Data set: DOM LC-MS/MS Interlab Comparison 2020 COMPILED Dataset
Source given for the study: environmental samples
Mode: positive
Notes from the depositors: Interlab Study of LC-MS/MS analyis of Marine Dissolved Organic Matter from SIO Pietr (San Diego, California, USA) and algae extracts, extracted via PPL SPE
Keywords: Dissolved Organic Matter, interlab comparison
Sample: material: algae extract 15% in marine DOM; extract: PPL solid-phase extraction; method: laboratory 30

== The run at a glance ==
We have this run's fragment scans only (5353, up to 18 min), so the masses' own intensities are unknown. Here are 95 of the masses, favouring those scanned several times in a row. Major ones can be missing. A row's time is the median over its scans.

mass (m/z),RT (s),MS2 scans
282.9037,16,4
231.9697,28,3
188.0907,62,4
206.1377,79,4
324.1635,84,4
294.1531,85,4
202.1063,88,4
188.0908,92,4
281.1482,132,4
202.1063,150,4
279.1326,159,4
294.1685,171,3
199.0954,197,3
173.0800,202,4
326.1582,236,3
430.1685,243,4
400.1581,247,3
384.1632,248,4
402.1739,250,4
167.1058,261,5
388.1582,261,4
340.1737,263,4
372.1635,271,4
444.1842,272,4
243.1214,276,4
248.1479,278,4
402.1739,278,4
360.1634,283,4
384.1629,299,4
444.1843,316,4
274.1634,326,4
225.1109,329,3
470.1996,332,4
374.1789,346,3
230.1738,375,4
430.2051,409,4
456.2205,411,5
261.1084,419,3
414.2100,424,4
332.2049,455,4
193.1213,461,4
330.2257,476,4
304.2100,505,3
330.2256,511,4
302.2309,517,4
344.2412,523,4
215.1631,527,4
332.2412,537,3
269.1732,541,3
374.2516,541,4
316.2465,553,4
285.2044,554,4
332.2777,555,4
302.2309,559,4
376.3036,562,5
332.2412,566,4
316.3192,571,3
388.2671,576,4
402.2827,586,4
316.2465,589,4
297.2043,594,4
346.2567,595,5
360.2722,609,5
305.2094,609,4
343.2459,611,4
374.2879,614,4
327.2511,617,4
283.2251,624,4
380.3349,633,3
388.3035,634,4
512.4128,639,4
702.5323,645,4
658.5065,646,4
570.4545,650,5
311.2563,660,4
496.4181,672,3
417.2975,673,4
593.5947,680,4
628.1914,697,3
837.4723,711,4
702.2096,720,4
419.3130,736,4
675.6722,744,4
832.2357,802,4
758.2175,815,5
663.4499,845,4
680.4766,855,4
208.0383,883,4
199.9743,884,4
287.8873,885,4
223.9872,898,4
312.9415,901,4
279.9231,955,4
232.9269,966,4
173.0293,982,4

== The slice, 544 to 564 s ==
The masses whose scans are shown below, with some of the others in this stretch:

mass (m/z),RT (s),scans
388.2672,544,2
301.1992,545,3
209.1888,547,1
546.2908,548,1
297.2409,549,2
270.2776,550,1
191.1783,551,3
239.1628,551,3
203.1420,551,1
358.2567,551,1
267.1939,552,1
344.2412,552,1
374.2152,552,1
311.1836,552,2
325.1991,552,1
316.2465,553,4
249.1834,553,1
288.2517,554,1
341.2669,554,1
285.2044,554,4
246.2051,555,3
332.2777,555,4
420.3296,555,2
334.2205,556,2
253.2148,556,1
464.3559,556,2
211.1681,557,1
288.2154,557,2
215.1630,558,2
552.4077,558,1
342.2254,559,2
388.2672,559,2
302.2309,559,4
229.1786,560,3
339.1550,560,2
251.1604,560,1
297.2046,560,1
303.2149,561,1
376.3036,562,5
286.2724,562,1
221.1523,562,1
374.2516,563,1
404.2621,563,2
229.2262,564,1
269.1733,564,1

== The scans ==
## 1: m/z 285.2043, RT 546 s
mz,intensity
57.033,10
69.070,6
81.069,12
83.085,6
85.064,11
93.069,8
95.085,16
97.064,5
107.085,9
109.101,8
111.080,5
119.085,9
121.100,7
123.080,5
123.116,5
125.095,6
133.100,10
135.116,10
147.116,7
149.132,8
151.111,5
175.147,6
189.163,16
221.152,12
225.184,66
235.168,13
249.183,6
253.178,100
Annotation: Fragments: 253.178 C15H25O3+, 225.184 C14H25O2+, 95.085 C7H11+. Ion C16H29O4+, likely [M+H]+ of C16H28O4; structure open. Confidence 0.93.

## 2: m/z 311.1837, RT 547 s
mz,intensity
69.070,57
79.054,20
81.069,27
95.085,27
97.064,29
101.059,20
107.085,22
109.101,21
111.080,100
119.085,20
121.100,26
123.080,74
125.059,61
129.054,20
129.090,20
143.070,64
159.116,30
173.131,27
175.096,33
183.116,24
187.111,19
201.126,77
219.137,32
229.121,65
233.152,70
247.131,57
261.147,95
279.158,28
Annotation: Composition C17H27O5+; not identified further. Confidence 1.00.

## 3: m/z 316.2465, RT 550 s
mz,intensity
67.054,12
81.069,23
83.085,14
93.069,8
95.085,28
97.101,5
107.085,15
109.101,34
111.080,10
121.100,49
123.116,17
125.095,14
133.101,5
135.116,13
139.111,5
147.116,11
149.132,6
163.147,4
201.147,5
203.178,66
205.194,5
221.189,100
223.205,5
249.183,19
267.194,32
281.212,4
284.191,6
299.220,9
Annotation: Fragments: 221.189 C15H25O+, 203.178 C15H23+, 121.100 C9H13+, 109.101 C8H13+. Composition C17H34NO4+; not identified further. Confidence 1.00.

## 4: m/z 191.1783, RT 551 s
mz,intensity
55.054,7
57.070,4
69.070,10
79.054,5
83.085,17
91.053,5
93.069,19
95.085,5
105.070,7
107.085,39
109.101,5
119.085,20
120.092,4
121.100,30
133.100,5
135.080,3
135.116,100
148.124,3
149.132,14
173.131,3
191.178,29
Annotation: Assigned product ions: 135.116 C10H15+, 121.100 C9H13+, 119.085 C9H11+, 107.085 C8H11+. Composition C14H23+; not identified further. Confidence 1.00.

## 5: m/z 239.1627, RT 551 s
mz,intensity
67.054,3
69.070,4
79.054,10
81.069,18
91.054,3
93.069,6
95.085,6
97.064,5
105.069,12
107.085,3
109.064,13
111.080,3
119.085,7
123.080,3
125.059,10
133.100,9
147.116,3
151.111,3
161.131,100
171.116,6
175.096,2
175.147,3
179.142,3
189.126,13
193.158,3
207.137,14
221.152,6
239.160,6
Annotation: Composition C14H23O3+; not identified further. Confidence 1.00.

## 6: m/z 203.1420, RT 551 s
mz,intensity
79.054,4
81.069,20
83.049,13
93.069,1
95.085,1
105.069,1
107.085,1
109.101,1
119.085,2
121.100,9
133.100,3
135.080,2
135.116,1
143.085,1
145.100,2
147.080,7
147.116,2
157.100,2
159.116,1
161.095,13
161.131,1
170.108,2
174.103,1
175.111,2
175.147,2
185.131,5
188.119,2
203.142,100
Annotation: Composition C14H19O+; not identified further. Confidence 1.00.

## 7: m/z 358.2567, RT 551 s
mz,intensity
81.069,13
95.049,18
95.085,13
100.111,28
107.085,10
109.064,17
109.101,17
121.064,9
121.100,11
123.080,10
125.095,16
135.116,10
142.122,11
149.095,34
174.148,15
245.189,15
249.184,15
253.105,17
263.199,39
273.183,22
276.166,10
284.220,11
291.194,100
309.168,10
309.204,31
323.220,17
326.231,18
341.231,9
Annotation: Composition C19H36NO5+; not identified further. Confidence 1.00.

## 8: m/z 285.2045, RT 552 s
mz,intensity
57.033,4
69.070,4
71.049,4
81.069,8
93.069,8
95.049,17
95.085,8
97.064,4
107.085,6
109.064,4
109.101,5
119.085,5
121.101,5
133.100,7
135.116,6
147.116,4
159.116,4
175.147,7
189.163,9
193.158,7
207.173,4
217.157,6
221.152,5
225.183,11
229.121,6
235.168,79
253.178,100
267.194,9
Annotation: Ion C16H29O4+, likely [M+H]+ of C16H28O4; structure open. Confidence 0.95.

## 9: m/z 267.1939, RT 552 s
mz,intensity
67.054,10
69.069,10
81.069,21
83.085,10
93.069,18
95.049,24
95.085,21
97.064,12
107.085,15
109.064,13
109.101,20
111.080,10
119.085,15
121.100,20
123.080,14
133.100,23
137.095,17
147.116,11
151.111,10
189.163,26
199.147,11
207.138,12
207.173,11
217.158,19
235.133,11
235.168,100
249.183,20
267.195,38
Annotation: Level 3: related to the [M+H]+ ion of Methyl jasmonate, CCC=CCC1C(=O)CCC1CC(=O)OC, with +C3H6 (+42.0470 Da). So [M+H]+ of C16H26O3. The formula is firmer than the structure.

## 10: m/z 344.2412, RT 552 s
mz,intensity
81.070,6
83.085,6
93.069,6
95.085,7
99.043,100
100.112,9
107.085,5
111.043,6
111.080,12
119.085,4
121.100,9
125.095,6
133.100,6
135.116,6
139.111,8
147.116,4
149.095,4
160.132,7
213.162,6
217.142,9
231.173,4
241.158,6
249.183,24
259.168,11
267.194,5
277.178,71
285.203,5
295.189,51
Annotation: Composition C18H34NO5+; not identified further. Confidence 1.00.

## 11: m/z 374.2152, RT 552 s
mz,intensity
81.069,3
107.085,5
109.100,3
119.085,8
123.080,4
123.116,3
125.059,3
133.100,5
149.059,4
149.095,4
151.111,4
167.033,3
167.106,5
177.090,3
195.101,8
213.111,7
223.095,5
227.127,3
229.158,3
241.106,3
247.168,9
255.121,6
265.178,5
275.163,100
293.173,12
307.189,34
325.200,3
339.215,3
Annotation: Composition C18H32NO7+; not identified further. Confidence 0.91.

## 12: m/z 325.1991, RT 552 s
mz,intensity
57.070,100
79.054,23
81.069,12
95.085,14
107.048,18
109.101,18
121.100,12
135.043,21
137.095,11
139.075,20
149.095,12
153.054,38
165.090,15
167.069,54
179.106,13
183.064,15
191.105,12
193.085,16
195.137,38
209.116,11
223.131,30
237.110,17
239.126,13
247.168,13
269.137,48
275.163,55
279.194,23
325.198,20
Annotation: Composition C18H29O5+; not identified further. Confidence 0.99.

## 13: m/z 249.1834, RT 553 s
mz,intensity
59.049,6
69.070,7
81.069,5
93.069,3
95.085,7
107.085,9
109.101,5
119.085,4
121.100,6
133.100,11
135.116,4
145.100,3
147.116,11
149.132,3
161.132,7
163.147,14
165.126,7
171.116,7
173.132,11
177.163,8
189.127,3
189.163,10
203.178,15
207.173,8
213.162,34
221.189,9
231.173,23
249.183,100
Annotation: Composition C16H25O2+; not identified further. Confidence 1.00.

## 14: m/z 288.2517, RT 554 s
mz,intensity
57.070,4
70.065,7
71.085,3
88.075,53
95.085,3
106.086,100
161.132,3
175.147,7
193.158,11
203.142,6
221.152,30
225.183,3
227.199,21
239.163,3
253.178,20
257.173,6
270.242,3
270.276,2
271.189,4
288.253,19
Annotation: Assigned product ions: 227.199 C14H27O2+, 106.086 C4H12NO2+, 88.075 C4H10NO+. Tentative: Lauryl diethanolamide (C16H33NO3, [M+H]+), CCCCCCCCCCCC(=O)N(CCO)CCO, or a close isomer. Chain, branch and double-bond positions are not determined.

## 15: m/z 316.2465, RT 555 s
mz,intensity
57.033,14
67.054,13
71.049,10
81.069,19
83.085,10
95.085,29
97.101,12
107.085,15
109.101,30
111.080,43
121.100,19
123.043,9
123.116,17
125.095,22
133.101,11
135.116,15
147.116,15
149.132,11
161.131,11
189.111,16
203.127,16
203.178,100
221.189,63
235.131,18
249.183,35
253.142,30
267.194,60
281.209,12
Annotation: Peaks explained: 267.194 C16H27O3+, 221.189 C15H25O+, 203.178 C15H23+, 111.080 C7H11O+. Composition C17H34NO4+; not identified further. Confidence 1.00.

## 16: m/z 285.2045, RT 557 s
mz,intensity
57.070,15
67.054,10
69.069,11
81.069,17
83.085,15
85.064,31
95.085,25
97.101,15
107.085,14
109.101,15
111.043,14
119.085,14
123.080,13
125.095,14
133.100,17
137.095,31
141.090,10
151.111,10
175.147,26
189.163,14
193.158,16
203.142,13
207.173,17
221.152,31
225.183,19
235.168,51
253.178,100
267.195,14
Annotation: Ion C16H29O4+, likely [M+H]+ of C16H28O4; structure open. Confidence 0.91.

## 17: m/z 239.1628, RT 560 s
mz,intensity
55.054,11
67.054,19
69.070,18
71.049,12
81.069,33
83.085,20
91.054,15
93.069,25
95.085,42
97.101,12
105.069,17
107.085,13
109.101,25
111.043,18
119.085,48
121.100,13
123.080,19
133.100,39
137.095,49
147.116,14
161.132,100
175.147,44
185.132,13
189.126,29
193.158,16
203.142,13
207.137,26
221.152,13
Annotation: Composition C14H23O3+; not identified further. Confidence 1.00.

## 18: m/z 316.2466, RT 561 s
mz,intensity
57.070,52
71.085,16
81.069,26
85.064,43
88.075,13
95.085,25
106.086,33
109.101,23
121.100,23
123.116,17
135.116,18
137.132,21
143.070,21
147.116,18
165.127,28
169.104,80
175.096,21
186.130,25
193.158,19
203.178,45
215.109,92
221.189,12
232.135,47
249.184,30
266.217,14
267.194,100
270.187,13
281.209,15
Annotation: Fragments: 267.194 C16H27O3+, 57.070 C4H9+. Composition C17H34NO4+; not identified further. Confidence 0.97.

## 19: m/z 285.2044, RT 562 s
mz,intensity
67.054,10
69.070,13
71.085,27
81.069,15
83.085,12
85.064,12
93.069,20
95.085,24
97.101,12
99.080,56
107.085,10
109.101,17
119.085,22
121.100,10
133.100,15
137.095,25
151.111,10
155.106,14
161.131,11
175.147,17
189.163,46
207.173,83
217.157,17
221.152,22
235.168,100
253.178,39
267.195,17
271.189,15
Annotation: Ion C16H29O4+, likely [M+H]+ of C16H28O4; structure open. Confidence 0.86.

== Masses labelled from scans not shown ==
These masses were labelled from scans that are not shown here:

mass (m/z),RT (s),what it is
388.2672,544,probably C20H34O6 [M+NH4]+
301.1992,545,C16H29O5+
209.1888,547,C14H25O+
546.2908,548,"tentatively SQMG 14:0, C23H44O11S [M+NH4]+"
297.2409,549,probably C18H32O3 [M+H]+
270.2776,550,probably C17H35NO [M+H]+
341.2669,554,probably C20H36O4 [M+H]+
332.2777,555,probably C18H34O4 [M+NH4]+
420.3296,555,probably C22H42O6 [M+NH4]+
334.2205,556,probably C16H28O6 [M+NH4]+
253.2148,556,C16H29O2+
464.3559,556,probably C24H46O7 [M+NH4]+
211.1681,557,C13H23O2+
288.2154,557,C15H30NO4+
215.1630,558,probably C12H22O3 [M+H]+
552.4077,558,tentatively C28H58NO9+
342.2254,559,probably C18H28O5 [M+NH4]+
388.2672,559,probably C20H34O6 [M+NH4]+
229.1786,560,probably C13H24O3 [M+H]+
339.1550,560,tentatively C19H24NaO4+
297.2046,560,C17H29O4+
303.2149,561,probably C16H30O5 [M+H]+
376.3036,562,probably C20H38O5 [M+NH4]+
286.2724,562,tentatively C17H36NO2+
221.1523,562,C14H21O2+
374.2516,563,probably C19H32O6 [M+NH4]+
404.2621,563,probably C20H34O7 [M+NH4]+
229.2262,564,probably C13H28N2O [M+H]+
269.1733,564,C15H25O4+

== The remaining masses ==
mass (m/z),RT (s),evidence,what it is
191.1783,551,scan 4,C14H23+
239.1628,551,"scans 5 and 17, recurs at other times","C14H23O3+ (perhaps background, or a peak's tail)"
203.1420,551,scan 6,C14H19O+
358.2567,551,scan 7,C19H36NO5+
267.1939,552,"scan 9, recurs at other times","probably C16H26O3 [M+H]+ (perhaps background, or a peak's tail)"
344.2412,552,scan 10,C18H34NO5+
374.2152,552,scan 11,C18H32NO7+
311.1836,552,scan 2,C17H27O5+
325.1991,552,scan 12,C18H29O5+
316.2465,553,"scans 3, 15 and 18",C17H34NO4+
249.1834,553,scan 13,C16H25O2+
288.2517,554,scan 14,"tentatively Lauryl diethanolamide or an isomer, C16H33NO3 [M+H]+, usually a lab contaminant"
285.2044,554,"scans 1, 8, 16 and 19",probably C16H28O4 [M+H]+
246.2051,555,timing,probably [M+NH4]+ of the molecule that gives 229.1786 (C13H24O3)
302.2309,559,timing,probably [M+NH4]+ of the molecule that gives 285.2044 (C16H28O4)
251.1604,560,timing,probably [M+Na]+ of the molecule that gives 229.1786 (C13H24O3)

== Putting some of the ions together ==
- At 554 s, 2 masses probably come from one molecule, C16H28O4: 285.2044 [M+H]+ and 302.2309 [M+NH4]+.
- At 560 s, 3 masses probably come from one molecule, C13H24O3: 229.1786 [M+H]+, 251.1604 [M+Na]+ and 246.2051 [M+NH4]+.